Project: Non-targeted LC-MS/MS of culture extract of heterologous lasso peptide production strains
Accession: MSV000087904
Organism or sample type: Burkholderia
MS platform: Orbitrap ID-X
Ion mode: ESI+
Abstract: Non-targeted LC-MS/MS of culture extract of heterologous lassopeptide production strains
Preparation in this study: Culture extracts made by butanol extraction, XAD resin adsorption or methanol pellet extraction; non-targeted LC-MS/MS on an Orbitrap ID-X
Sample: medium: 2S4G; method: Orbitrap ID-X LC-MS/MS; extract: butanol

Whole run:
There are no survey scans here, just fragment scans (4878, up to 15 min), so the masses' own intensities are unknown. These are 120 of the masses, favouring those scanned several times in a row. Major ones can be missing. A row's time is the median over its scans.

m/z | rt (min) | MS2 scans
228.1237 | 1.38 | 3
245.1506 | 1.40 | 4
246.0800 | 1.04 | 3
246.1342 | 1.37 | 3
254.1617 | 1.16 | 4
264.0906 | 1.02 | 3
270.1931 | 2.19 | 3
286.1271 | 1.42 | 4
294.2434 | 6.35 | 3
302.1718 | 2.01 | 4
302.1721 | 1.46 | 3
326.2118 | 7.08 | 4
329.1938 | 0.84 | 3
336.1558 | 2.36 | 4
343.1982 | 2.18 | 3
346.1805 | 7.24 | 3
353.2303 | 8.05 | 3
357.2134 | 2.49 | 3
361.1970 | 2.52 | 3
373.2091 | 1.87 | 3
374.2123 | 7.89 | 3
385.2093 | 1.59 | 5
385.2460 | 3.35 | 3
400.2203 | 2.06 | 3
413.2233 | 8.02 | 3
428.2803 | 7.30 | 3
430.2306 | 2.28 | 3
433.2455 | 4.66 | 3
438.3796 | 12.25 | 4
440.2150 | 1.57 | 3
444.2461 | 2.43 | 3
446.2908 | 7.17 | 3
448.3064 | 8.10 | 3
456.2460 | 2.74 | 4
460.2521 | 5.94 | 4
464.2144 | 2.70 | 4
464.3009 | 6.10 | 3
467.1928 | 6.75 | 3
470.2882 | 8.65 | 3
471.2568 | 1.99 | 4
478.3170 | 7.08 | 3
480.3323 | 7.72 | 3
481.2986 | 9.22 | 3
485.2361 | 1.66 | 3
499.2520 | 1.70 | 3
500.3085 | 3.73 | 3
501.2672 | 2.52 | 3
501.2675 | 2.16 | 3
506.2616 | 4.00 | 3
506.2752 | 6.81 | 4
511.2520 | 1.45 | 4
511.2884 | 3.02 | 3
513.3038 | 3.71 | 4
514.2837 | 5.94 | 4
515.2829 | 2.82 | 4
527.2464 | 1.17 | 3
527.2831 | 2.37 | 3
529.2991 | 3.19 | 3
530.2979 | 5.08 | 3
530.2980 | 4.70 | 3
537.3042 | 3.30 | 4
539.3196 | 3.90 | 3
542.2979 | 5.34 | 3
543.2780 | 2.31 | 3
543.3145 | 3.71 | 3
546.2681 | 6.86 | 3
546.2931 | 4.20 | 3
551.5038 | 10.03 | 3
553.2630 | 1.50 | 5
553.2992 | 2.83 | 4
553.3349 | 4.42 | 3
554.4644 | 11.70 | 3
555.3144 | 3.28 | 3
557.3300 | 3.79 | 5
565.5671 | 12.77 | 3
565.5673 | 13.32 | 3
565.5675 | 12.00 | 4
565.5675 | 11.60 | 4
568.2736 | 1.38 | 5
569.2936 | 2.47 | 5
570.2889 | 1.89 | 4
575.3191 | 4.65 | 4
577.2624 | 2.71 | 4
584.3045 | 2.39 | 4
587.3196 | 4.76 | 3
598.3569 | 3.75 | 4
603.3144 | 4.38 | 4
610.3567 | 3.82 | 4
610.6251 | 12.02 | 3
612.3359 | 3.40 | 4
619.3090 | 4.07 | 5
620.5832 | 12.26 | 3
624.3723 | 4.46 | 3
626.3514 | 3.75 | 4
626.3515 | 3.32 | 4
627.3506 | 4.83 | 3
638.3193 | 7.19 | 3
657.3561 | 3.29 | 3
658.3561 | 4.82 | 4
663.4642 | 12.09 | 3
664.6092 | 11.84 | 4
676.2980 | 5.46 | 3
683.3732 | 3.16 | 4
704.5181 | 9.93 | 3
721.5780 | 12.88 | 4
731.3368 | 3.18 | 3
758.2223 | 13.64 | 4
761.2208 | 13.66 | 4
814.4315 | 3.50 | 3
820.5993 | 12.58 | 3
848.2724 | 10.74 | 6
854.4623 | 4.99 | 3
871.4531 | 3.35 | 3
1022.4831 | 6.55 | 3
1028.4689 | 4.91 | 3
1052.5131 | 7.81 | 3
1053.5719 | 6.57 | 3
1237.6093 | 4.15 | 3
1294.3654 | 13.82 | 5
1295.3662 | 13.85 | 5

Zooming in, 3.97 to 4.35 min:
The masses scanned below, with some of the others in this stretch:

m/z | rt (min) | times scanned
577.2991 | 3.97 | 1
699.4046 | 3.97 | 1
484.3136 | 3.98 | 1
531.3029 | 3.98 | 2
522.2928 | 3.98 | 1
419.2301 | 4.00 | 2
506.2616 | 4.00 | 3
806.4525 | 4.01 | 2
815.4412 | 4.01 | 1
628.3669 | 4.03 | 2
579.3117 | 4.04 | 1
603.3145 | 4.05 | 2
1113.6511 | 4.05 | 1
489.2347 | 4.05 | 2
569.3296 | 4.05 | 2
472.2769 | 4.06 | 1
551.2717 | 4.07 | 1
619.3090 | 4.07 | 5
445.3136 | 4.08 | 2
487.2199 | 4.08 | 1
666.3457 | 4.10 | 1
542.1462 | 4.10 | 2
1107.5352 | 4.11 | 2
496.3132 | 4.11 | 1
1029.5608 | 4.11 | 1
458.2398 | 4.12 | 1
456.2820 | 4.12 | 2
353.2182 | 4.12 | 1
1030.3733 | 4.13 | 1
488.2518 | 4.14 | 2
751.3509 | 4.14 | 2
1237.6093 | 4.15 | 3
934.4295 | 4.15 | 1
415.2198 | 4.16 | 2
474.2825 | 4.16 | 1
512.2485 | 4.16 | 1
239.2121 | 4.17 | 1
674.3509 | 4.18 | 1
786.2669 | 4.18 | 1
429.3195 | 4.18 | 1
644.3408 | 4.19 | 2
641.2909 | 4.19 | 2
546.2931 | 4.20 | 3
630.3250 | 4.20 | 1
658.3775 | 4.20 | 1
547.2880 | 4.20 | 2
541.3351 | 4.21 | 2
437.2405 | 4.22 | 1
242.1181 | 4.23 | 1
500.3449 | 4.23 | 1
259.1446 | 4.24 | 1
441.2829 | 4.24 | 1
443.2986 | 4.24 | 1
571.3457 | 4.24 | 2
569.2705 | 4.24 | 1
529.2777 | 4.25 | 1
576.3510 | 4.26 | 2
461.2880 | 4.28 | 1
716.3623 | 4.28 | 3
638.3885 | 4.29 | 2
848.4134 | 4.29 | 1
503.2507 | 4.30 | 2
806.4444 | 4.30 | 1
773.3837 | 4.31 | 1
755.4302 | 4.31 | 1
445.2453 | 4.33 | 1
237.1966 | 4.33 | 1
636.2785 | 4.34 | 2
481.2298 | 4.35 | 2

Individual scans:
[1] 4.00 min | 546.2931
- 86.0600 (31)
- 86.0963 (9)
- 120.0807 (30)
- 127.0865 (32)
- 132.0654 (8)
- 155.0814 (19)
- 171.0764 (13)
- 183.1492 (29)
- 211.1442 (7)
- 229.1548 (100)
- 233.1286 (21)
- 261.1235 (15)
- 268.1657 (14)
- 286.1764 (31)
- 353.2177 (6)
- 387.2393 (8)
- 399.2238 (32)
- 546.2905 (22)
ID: Ion C27H40N5O7+, likely [M+H]+ of C27H39N5O7; structure open. Class: Carboxylic acids and derivatives.
Peaks:
  86.0600: C4H8NO+
  86.0963: C5H12N+
  120.0807: C8H10N+
  127.0865: C6H11N2O+
  132.0654: C5H10NO3+
  155.0814: C7H11N2O2+
  171.0764: C7H11N2O3+
  183.1492: C10H19N2O+
  211.1442: C11H19N2O2+
  229.1548: C11H21N2O3+
  233.1286: C13H17N2O2+
  261.1235: C14H17N2O3+
  268.1657: C13H22N3O3+
  286.1764: C13H24N3O4+
  353.2177: C17H29N4O4+
  399.2238: C18H31N4O6+
  546.2905: C27H40N5O7+ (precursor)

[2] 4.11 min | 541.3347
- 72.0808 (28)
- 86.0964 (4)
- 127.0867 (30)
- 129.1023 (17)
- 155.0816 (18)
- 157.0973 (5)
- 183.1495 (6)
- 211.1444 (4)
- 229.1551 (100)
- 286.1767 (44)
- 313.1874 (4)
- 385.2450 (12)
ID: Ion C25H45N6O7+, likely [M+H]+ of C25H44N6O7; structure open. Class: Polypeptides.
Peaks:
  72.0808: C4H10N+
  86.0964: C5H12N+
  127.0867: C6H11N2O+
  129.1023: C6H13N2O+
  155.0816: C7H11N2O2+
  157.0973: C7H13N2O2+
  183.1495: C10H19N2O+
  211.1444: C11H19N2O2+
  229.1551: C11H21N2O3+
  286.1767: C13H24N3O4+
  313.1874: C14H25N4O4+
  385.2450: C18H33N4O5+

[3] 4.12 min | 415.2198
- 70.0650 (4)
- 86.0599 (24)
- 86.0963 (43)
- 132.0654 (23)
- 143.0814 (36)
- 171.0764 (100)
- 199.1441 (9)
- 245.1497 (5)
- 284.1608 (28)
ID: Ion C18H31N4O7+, likely [M+H]+ of C18H30N4O7; structure open. Class: Carboxylic acids and derivatives.
Chance of each structure for C18H30N4O7 [M+H]+:
  CC(C)CC(NC(=O)CNC(=O)C1CC(O)CN1)C(=O)N1CC(O)CC1C(=O)O (in silico) 7%
  CC(=O)NC(C)C(=O)NCC(=O)NC(CC(C)C)C(=O)N1CC(O)CC1C(=O)O (in silico) 3%
  other 90%
Peaks:
  70.0650: C4H8N+
  86.0599: C4H8NO+
  86.0963: C5H12N+
  132.0654: C5H10NO3+
  143.0814: C6H11N2O2+
  171.0764: C7H11N2O3+
  199.1441: C10H19N2O2+
  245.1497: C11H21N2O4+
  284.1608: C13H22N3O4+

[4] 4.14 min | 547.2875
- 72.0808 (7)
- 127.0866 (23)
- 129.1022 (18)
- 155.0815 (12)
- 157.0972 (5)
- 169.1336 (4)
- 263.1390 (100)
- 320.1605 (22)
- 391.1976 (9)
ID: Ion C26H39N6O7+, likely [M+H]+ of C26H38N6O7; structure open. Class: Polypeptides.
Peaks:
  72.0808: C4H10N+
  127.0866: C6H11N2O+
  129.1022: C6H13N2O+
  155.0815: C7H11N2O2+
  157.0972: C7H13N2O2+
  169.1336: C9H17N2O+
  263.1390: C14H19N2O3+
  320.1605: C16H22N3O4+
  391.1976: C19H27N4O5+

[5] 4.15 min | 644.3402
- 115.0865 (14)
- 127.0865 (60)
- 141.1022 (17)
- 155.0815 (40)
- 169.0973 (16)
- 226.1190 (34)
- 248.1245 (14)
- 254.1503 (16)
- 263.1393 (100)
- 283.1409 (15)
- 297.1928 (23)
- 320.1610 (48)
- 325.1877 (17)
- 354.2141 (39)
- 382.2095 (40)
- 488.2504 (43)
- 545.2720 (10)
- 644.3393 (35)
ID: Ion C31H46N7O8+, likely [M+H]+ of C31H45N7O8; structure open. Class: Polypeptides.
Chance of each structure for C31H45N7O8 [M+H]+:
  CC(NC(=O)C1CCCN1C(=O)CNC(=O)C(N)C(C)C)C(=O)NCC(=O)N1CCCC1C(=O)NC(Cc1ccccc1)C(=O)O (in silico) 19%
  other 81%
Peaks:
  115.0865: C5H11N2O+
  127.0865: C6H11N2O+
  141.1022: C7H13N2O+
  155.0815: C7H11N2O2+
  169.0973: C8H13N2O2+
  226.1190: C10H16N3O3+
  248.1245: C9H18N3O5+
  254.1503: C12H20N3O3+
  263.1393: C14H19N2O3+
  283.1409: C12H19N4O4+
  297.1928: C14H25N4O3+
  325.1877: C15H25N4O4+
  354.2141: C16H28N5O4+
  382.2095: C17H28N5O5+
  488.2504: C24H34N5O6+
  545.2720: C26H37N6O7+ (loss of C5H9NO)
  644.3393: C31H46N7O8+ (precursor)

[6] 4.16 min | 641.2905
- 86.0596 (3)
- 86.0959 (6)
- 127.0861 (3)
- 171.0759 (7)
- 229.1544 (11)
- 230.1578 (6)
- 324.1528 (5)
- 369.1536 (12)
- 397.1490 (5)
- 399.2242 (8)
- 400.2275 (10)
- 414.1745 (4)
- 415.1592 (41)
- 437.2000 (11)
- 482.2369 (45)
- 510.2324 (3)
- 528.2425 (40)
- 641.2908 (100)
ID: Ion C29H42N6NaO9+, likely [M+Na]+ of C29H42N6O9; structure open.
Peaks:
  86.0596: C4H8NO+
  86.0959: C5H12N+
  127.0861: C6H11N2O+
  171.0759: C7H11N2O3+
  229.1544: C11H21N2O3+
  415.1592: C18H24N4NaO6+
  510.2324: C24H33N5NaO6+
  528.2425: C24H35N5NaO7+
  641.2908: C29H42N6NaO9+ (precursor)

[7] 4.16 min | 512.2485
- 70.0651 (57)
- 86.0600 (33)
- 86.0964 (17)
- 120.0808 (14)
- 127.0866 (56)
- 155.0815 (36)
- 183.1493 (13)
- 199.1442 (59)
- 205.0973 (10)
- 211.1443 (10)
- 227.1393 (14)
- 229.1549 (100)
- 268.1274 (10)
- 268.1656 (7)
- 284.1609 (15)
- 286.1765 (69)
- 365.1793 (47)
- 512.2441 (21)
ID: Fragments with one fitting formula: 155.0815 C7H11N2O2+, 127.0866 C6H11N2O+, 120.0808 C8H10N+, 86.0964 C5H12N+, 86.0600 C4H8NO+, 70.0651 C4H8N+.

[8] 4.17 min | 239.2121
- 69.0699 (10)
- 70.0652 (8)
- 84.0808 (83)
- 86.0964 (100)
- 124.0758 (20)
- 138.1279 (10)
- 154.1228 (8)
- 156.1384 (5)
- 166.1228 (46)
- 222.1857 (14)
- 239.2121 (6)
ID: Ion formula C14H27N2O+; adduct and structure open.
Peaks:
  69.0699: C5H9+
  70.0652: C4H8N+
  84.0808: C5H10N+
  86.0964: C5H12N+
  124.0758: C7H10NO+
  138.1279: C9H16N+
  154.1228: C9H16NO+ (loss of C5H11N)
  156.1384: C9H18NO+ (loss of C5H9N)
  166.1228: C10H16NO+ (loss of C4H11N)
  222.1857: C14H24NO+ (loss of NH3)
  239.2121: C14H27N2O+ (precursor)

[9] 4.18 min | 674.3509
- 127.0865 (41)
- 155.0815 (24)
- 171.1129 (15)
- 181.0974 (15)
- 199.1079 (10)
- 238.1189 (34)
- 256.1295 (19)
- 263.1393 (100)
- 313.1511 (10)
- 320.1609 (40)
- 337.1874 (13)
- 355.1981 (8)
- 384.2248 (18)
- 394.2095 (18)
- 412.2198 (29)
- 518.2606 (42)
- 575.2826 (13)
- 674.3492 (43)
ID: Ion C32H48N7O9+, likely [M+H]+ of C32H47N7O9; structure open. Class: Polypeptides.
Chance of each structure for C32H47N7O9 [M+H]+:
  CC(C)C(N)C(=O)NCC(=O)N1CCCC1C(=O)NC(C(=O)NCC(=O)N1CCCC1C(=O)NC(Cc1ccccc1)C(=O)O)C(C)O (in silico) 17%
  other 83%
Peaks:
  127.0865: C6H11N2O+
  155.0815: C7H11N2O2+
  171.1129: C8H15N2O2+
  181.0974: C9H13N2O2+
  199.1079: C9H15N2O3+
  238.1189: C11H16N3O3+
  256.1295: C11H18N3O4+
  263.1393: C14H19N2O3+
  313.1511: C13H21N4O5+
  337.1874: C16H25N4O4+
  355.1981: C16H27N4O5+
  384.2248: C17H30N5O5+
  394.2095: C18H28N5O5+
  412.2198: C18H30N5O6+
  518.2606: C25H36N5O7+
  575.2826: C27H39N6O8+ (loss of C5H9NO)
  674.3492: C32H48N7O9+ (precursor)

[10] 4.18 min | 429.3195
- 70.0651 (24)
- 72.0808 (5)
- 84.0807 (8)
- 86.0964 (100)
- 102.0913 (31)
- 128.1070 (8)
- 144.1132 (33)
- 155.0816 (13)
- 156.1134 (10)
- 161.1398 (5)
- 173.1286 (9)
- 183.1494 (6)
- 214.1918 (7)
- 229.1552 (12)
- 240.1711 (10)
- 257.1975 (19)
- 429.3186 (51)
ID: Ion C20H41N6O4+, likely [M+H]+ of C20H40N6O4; structure open. Class: Carboxylic acids and derivatives.
Chance of each structure for C20H40N6O4 [M+H]+:
  Acetyl-leucyl-leucyl-argininol, CC(=O)NC(CC(C)C)C(=O)NC(CC(C)C)C(=O)NC(CO)CCCNC(=N)N 18%
  Acetyl-leucyl-isoleucyl-argininol, CCC(C)C(NC(=O)C(CC(C)C)NC(C)=O)C(=O)NC(CO)CCCNC(=N)N 10%
  other 72%
Peaks:
  70.0651: C4H8N+
  72.0808: C4H10N+
  84.0807: C5H10N+
  86.0964: C5H12N+
  102.0913: C5H12NO+
  128.1070: C7H14NO+
  144.1132: C6H14N3O+
  155.0816: C7H11N2O2+
  156.1134: C7H14N3O+
  161.1398: C6H17N4O+
  173.1286: C8H17N2O2+
  183.1494: C10H19N2O+
  214.1918: C11H24N3O+
  229.1552: C11H21N2O3+
  240.1711: C12H22N3O2+
  257.1975: C12H25N4O2+
  429.3186: C20H41N6O4+ (precursor)

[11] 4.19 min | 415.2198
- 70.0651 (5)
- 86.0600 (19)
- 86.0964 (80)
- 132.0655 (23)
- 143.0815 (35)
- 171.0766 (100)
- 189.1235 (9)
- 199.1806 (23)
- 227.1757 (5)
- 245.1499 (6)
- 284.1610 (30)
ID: Ion formula C18H31N4O7+; adduct and structure open. Class: Carboxylic acids and derivatives. Possibly formed in the source.
Peaks:
  70.0651: C4H8N+
  86.0600: C4H8NO+
  86.0964: C5H12N+
  132.0655: C5H10NO3+
  143.0815: C6H11N2O2+
  171.0766: C7H11N2O3+
  189.1235: C8H17N2O3+
  199.1806: C11H23N2O+
  227.1757: C12H23N2O2+
  245.1499: C11H21N2O4+
  284.1610: C13H22N3O4+

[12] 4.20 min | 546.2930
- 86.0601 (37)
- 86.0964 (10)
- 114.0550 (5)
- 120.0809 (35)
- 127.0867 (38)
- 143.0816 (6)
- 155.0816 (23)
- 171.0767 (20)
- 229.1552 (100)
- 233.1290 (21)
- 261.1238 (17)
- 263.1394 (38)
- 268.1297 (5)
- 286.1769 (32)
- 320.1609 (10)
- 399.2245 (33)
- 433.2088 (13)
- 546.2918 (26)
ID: Ion C27H40N5O7+, likely [M+H]+ of C27H39N5O7; structure open. Class: Carboxylic acids and derivatives.
Peaks:
  86.0601: C4H8NO+
  86.0964: C5H12N+
  114.0550: C5H8NO2+
  120.0809: C8H10N+
  127.0867: C6H11N2O+
  143.0816: C6H11N2O2+
  155.0816: C7H11N2O2+
  171.0767: C7H11N2O3+
  229.1552: C11H21N2O3+
  233.1290: C13H17N2O2+
  261.1238: C14H17N2O3+
  263.1394: C14H19N2O3+
  268.1297: C12H18N3O4+
  286.1769: C13H24N3O4+
  320.1609: C16H22N3O4+
  399.2245: C18H31N4O6+
  433.2088: C21H29N4O6+
  546.2918: C27H40N5O7+ (precursor)

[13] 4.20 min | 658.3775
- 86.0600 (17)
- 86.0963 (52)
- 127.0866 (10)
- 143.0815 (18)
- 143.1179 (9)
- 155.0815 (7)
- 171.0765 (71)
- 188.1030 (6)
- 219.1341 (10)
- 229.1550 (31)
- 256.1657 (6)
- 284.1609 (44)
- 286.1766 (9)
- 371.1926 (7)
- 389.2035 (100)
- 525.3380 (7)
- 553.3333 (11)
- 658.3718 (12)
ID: Ion C29H52N7O10+, likely [M+H]+ of C29H51N7O10; structure open. Class: Carboxylic acids and derivatives.
Peaks:
  86.0600: C4H8NO+
  86.0963: C5H12N+
  127.0866: C6H11N2O+
  143.0815: C6H11N2O2+
  143.1179: C7H15N2O+
  155.0815: C7H11N2O2+
  171.0765: C7H11N2O3+
  188.1030: C7H14N3O3+
  219.1341: C9H19N2O4+
  229.1550: C11H21N2O3+
  256.1657: C12H22N3O3+
  389.2035: C16H29N4O7+
  553.3333: C26H45N6O7+
  658.3718: C29H52N7O10+ (precursor)

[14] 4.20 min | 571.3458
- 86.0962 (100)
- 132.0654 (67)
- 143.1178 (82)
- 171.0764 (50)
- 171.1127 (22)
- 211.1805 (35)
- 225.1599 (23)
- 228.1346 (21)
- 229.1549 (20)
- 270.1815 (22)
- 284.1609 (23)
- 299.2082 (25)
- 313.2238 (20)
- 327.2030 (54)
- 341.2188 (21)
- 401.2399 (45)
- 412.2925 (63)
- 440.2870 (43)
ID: Ion C26H47N6O8+, likely [M+H]+ of C26H46N6O8; structure open. Class: Carboxylic acids and derivatives.
Peaks:
  86.0962: C5H12N+
  132.0654: C5H10NO3+
  143.1178: C7H15N2O+
  171.0764: C7H11N2O3+
  171.1127: C8H15N2O2+
  211.1805: C12H23N2O+
  225.1599: C12H21N2O2+
  228.1346: C10H18N3O3+
  229.1549: C11H21N2O3+
  270.1815: C13H24N3O3+
  284.1609: C13H22N3O4+
  299.2082: C14H27N4O3+
  313.2238: C15H29N4O3+
  327.2030: C15H27N4O4+
  341.2188: C16H29N4O4+
  401.2399: C18H33N4O6+
  440.2870: C21H38N5O5+

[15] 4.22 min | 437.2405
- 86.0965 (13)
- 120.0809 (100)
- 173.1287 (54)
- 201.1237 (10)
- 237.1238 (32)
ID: Ion C21H33N4O6+, likely [M+H]+ of C21H32N4O6; structure open. Class: Polypeptides.
Peaks:
  86.0965: C5H12N+
  120.0809: C8H10N+
  173.1287: C8H17N2O2+
  201.1237: C9H17N2O3+
  237.1238: C12H17N2O3+

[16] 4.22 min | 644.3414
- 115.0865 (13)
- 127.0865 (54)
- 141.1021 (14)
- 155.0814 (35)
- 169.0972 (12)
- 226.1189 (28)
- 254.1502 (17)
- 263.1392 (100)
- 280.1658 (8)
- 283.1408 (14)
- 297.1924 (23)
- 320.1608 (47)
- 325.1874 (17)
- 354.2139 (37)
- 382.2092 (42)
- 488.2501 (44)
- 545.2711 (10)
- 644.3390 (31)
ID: Ion C31H46N7O8+, likely [M+H]+ of C31H45N7O8; structure open. Class: Polypeptides.
Chance of each structure for C31H45N7O8 [M+H]+:
  CC(NC(=O)C1CCCN1C(=O)CNC(=O)C(N)C(C)C)C(=O)NCC(=O)N1CCCC1C(=O)NC(Cc1ccccc1)C(=O)O (in silico) 19%
  other 81%
Peaks:
  115.0865: C5H11N2O+
  127.0865: C6H11N2O+
  141.1021: C7H13N2O+
  155.0814: C7H11N2O2+
  169.0972: C8H13N2O2+
  226.1189: C10H16N3O3+
  254.1502: C12H20N3O3+
  263.1392: C14H19N2O3+
  280.1658: C14H22N3O3+
  283.1408: C12H19N4O4+
  297.1924: C14H25N4O3+
  325.1874: C15H25N4O4+
  382.2092: C17H28N5O5+
  488.2501: C24H34N5O6+
  545.2711: C26H37N6O7+ (loss of C5H9NO)
  644.3390: C31H46N7O8+ (precursor)

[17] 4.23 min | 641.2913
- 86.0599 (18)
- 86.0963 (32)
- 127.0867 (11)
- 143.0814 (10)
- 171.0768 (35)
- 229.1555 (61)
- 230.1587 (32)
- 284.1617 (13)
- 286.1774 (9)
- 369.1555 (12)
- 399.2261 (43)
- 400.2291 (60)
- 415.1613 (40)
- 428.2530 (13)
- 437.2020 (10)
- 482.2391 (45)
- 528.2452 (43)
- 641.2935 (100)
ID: Ion C29H42N6NaO9+, likely [M+Na]+ of C29H42N6O9; structure open. This scan alone may not settle the call.
Peaks:
  86.0599: C4H8NO+
  86.0963: C5H12N+
  127.0867: C6H11N2O+
  143.0814: C6H11N2O2+
  171.0768: C7H11N2O3+
  230.1587: C7H21N5NaO2+
  641.2935: C29H42N6NaO9+ (precursor)

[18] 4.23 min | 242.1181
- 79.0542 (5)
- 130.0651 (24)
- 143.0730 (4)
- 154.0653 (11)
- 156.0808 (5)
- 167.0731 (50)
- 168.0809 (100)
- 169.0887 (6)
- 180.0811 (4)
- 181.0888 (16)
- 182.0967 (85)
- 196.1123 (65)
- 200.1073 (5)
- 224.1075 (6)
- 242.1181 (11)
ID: Ion formula C15H16NO2+; adduct and structure open.
Peaks:
  79.0542: C6H7+
  130.0651: C9H8N+
  154.0653: C11H8N+ (loss of C4H8O2)
  156.0808: C11H10N+ (loss of C4H6O2)
  167.0731: C12H9N+•
  168.0809: C12H10N+ (loss of C3H6O2)
  180.0811: C13H10N+ (loss of C2H6O2)
  181.0888: C13H11N+•
  182.0967: C13H12N+ (loss of C2H4O2)
  196.1123: C14H14N+ (loss of CH2O2)
  200.1073: C13H14NO+ (loss of C2H2O)
  224.1075: C15H14NO+ (loss of H2O)
  242.1181: C15H16NO2+ (precursor)

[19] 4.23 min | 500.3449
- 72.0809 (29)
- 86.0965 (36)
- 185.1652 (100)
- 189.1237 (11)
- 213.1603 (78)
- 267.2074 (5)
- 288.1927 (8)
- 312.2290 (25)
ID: Ion C24H46N5O6+, likely [M+H]+ of C24H45N5O6; structure open.
Chance of each structure for C24H45N5O6 [M+H]+:
  CC(C)CC(N)C(=O)NC(C(=O)NC(C(=O)NC(CC(C)C)C(=O)NCC(=O)O)C(C)C)C(C)C (in silico) 6%
  CCC(C)C(NC(=O)C(N)C(C)C)C(=O)NC(C(=O)NC(C(=O)NCC(=O)O)C(C)CC)C(C)C 4%
  other 90%
Peaks:
  72.0809: C4H10N+
  86.0965: C5H12N+
  185.1652: C10H21N2O+
  189.1237: C8H17N2O3+
  213.1603: C11H21N2O2+
  267.2074: C15H27N2O2+
  288.1927: C13H26N3O4+
  312.2290: C16H30N3O3+

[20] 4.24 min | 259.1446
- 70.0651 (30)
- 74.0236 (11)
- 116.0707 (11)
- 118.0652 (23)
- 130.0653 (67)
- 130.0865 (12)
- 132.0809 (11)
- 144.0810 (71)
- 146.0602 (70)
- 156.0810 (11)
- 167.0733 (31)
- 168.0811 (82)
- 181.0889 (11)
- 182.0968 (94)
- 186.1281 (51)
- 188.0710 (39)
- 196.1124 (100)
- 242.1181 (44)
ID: Ion C15H19N2O2+, likely [M+H]+ of C15H18N2O2; structure open.
Chance of each structure for C15H18N2O2 [M+H]+:
  CCCC1NC(C(=O)O)Cc2c1[nH]c1ccccc21 29%
  CCC1(C)NC(C(=O)O)Cc2c1[nH]c1ccccc21 9%
  CC(C)C1NC(C(=O)O)Cc2c1[nH]c1ccccc21 5%
  other 57%
Peaks:
  70.0651: C4H8N+
  74.0236: C2H4NO2+
  116.0707: C5H10NO2+
  118.0652: C8H8N+
  130.0653: C9H8N+
  130.0865: C6H12NO2+
  132.0809: C9H10N+
  144.0810: C10H10N+
  146.0602: C9H8NO+
  156.0810: C11H10N+
  167.0733: C12H9N+•
  168.0811: C12H10N+ (loss of C3H9NO2)
  181.0889: C13H11N+•
  182.0968: C13H12N+ (loss of C2H7NO2)
  186.1281: C13H16N+ (loss of C2H3NO2)
  188.0710: C11H10NO2+ (loss of C4H9N)
  196.1124: C14H14N+ (loss of CH5NO2)
  242.1181: C15H16NO2+ (loss of NH3)

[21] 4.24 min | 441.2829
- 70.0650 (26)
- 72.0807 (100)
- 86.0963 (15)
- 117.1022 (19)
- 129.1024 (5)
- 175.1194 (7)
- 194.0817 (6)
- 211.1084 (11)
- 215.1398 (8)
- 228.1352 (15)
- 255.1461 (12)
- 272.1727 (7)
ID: Fragments with one fitting formula: 117.1022 C5H13N2O+, 86.0963 C5H12N+, 72.0807 C4H10N+, 70.0650 C4H8N+. Ranked ion formulas (unconfirmed): C20H37N6O5+ 0.17.

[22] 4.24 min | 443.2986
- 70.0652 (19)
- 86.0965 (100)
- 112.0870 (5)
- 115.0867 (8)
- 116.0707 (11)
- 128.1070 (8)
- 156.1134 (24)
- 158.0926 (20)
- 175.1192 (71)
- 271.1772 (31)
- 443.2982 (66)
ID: Ion C20H39N6O5+, likely [M+H]+ of C20H38N6O5; structure open.
Peaks:
  70.0652: C4H8N+
  86.0965: C5H12N+
  112.0870: C5H10N3+
  115.0867: C5H11N2O+
  116.0707: C5H10NO2+
  128.1070: C7H14NO+
  156.1134: C7H14N3O+
  158.0926: C6H12N3O2+
  175.1192: C6H15N4O2+
  271.1772: C12H23N4O3+
  443.2982: C20H39N6O5+ (precursor)

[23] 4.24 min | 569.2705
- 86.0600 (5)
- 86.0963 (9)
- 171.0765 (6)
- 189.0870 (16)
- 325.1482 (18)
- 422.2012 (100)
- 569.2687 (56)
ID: Comes out with scan 4, and the two masses fit one molecule, C26H38N6O7, as [M+H]+ there and [M+Na]+ here. So this ion is probably C26H38N6NaO7+.
Chance of each structure for C26H38N6O7 [M+Na]+:
  CC(C)C(NC(=O)C(N)CCC(N)=O)C(=O)NCC(=O)N1CCCC1C(=O)NC(Cc1ccccc1)C(=O)O (in silico) 18%
  other 82%
Peaks:
  86.0600: C4H8NO+
  86.0963: C5H12N+
  171.0765: C7H11N2O3+
  422.2012: C17H29N5NaO6+
  569.2687: C26H38N6NaO7+ (precursor)

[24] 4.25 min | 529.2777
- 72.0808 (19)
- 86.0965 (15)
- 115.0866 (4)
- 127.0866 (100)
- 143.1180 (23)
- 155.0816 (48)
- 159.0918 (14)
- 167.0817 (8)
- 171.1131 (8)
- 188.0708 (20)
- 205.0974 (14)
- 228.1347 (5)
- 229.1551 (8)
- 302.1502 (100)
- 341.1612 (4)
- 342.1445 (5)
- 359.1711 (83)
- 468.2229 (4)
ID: Ion C26H37N6O6+, likely [M+H]+ of C26H36N6O6; structure open. Class: Polypeptides.
Chance of each structure for C26H36N6O6 [M+H]+:
  CC(N)C(=O)NC(C(=O)NCC(=O)N1CCCC1C(=O)NC(Cc1c[nH]c2ccccc12)C(=O)O)C(C)C (in silico) 11%
  other 89%
Peaks:
  72.0808: C4H10N+
  86.0965: C5H12N+
  115.0866: C5H11N2O+
  127.0866: C6H11N2O+
  143.1180: C7H15N2O+
  155.0816: C7H11N2O2+
  159.0918: C10H11N2+
  167.0817: C8H11N2O2+
  171.1131: C8H15N2O2+
  188.0708: C11H10NO2+
  205.0974: C11H13N2O2+
  228.1347: C10H18N3O3+
  229.1551: C11H21N2O3+
  302.1502: C16H20N3O3+
  341.1612: C18H21N4O3+
  342.1445: C18H20N3O4+
  359.1711: C18H23N4O4+
  468.2229: C24H30N5O5+ (loss of C2H7NO)

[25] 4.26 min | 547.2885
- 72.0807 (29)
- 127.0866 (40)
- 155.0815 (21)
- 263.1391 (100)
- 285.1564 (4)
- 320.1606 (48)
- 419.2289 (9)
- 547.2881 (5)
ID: Ion C26H39N6O7+, likely [M+H]+ of C26H38N6O7; structure open. Class: Polypeptides.
Peaks:
  72.0807: C4H10N+
  127.0866: C6H11N2O+
  155.0815: C7H11N2O2+
  263.1391: C14H19N2O3+
  285.1564: C12H21N4O4+
  320.1606: C16H22N3O4+
  419.2289: C21H31N4O5+
  547.2881: C26H39N6O7+ (precursor)

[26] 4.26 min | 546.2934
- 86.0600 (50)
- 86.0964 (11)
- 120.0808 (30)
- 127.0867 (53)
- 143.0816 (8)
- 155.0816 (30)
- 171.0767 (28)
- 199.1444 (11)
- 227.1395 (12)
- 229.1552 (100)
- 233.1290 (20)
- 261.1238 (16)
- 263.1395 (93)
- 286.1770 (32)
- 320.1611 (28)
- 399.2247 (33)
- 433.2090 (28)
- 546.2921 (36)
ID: Ion C27H40N5O7+, likely [M+H]+ of C27H39N5O7; structure open. Class: Carboxylic acids and derivatives.
Peaks:
  86.0600: C4H8NO+
  86.0964: C5H12N+
  120.0808: C8H10N+
  127.0867: C6H11N2O+
  143.0816: C6H11N2O2+
  155.0816: C7H11N2O2+
  171.0767: C7H11N2O3+
  199.1444: C10H19N2O2+
  227.1395: C11H19N2O3+
  229.1552: C11H21N2O3+
  233.1290: C13H17N2O2+
  261.1238: C14H17N2O3+
  263.1395: C14H19N2O3+
  286.1770: C13H24N3O4+
  320.1611: C16H22N3O4+
  399.2247: C18H31N4O6+
  433.2090: C21H29N4O6+
  546.2921: C27H40N5O7+ (precursor)

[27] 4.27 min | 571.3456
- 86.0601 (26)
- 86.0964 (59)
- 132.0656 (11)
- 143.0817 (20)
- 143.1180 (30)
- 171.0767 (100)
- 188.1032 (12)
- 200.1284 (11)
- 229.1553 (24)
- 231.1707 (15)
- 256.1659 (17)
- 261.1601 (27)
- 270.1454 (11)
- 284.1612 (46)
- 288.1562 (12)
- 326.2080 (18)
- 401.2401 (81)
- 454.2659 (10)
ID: Ion C26H47N6O8+, likely [M+H]+ of C26H46N6O8; structure open. Class: Carboxylic acids and derivatives.
Peaks:
  86.0601: C4H8NO+
  86.0964: C5H12N+
  132.0656: C5H10NO3+
  143.0817: C6H11N2O2+
  143.1180: C7H15N2O+
  171.0767: C7H11N2O3+
  188.1032: C7H14N3O3+
  200.1284: C10H18NO3+
  229.1553: C11H21N2O3+
  231.1707: C11H23N2O3+
  256.1659: C12H22N3O3+
  261.1601: C15H21N2O2+
  270.1454: C12H20N3O4+
  284.1612: C13H22N3O4+
  288.1562: C12H22N3O5+
  326.2080: C16H28N3O4+
  401.2401: C18H33N4O6+
  454.2659: C21H36N5O6+

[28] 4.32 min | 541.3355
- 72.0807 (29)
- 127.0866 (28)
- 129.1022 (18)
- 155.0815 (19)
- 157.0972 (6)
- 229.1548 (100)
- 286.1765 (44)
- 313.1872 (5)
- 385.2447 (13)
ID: Ion C25H45N6O7+, likely [M+H]+ of C25H44N6O7; structure open. Class: Polypeptides.
Peaks:
  72.0807: C4H10N+
  127.0866: C6H11N2O+
  129.1022: C6H13N2O+
  155.0815: C7H11N2O2+
  157.0972: C7H13N2O2+
  229.1548: C11H21N2O3+
  286.1765: C13H24N3O4+
  313.1872: C14H25N4O4+
  385.2447: C18H33N4O5+

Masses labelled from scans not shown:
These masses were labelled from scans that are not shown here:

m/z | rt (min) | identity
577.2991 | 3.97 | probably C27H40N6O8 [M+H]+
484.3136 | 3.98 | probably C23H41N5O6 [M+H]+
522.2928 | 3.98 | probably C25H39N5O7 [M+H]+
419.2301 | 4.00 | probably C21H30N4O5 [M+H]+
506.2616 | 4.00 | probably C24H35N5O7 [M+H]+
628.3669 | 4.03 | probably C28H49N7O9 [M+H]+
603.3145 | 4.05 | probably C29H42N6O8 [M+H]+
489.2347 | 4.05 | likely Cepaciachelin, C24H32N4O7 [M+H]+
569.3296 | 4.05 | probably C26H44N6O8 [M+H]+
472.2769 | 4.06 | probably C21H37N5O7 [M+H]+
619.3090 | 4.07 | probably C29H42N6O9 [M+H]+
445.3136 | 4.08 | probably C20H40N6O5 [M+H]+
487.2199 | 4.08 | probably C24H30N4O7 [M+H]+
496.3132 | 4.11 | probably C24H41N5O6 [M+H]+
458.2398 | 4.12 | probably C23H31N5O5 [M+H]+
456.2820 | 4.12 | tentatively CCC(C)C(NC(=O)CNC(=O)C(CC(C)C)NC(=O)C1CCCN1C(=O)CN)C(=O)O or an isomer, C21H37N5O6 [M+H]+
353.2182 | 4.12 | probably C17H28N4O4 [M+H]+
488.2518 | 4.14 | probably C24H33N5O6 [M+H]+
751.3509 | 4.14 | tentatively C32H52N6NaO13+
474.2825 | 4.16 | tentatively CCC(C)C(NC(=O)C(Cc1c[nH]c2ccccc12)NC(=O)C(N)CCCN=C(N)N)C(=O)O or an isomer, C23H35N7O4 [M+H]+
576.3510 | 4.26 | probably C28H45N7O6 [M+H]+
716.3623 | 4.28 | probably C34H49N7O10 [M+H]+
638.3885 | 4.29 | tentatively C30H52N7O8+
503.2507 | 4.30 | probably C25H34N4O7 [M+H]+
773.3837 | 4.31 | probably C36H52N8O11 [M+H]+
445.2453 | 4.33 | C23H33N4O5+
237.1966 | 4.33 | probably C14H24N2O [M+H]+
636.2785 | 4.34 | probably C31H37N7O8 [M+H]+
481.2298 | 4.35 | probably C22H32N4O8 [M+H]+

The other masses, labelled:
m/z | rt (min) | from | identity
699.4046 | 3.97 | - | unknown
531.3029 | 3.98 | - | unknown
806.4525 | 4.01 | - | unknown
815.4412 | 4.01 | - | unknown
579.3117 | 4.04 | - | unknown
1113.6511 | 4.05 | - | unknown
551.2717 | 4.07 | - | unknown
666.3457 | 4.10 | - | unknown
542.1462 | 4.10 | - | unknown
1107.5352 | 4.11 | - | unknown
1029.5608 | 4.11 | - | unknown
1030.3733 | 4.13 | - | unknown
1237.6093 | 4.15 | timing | probably [2M+H]+ of the molecule that gives 619.3090 (C29H42N6O9)
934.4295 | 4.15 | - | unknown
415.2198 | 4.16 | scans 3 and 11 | probably C18H30N4O7 [M+H]+
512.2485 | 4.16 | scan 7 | unknown
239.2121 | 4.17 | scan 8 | C14H27N2O+
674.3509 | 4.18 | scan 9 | probably C32H47N7O9 [M+H]+
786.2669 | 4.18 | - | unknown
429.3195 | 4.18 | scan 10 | probably C20H40N6O4 [M+H]+
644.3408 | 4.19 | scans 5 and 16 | probably C31H45N7O8 [M+H]+
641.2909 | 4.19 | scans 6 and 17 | probably C29H42N6O9 [M+Na]+
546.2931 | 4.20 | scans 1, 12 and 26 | probably C27H39N5O7 [M+H]+
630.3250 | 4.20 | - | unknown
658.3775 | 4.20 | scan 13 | probably C29H51N7O10 [M+H]+
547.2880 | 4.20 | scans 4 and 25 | probably C26H38N6O7 [M+H]+
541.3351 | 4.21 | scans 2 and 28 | probably C25H44N6O7 [M+H]+
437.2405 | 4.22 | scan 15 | probably C21H32N4O6 [M+H]+
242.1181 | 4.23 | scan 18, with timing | probably [M+H-NH3]+ of the molecule that gives 259.1446 (C15H18N2O2)
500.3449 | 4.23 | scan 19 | probably C24H45N5O6 [M+H]+
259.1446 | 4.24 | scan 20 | probably C15H18N2O2 [M+H]+
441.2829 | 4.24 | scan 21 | unknown
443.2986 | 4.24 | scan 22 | probably C20H38N6O5 [M+H]+
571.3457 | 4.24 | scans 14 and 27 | probably C26H46N6O8 [M+H]+
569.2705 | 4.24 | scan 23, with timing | probably [M+Na]+ of the molecule that gives 547.2880 (C26H38N6O7)
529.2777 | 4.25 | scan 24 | probably C26H36N6O6 [M+H]+
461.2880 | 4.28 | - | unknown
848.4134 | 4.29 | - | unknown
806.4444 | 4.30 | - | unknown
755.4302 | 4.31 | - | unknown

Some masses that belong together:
- At 4.07 min, 2 masses probably come from one molecule, C29H42N6O9: 619.3090 [M+H]+ and 1237.6093 [2M+H]+.
- At 4.20 min, 2 masses probably come from one molecule, C26H38N6O7: 547.2880 [M+H]+ and 569.2705 [M+Na]+.
- At 4.24 min, 2 masses probably come from one molecule, C15H18N2O2: 259.1446 [M+H]+ and 242.1181 [M+H-NH3]+.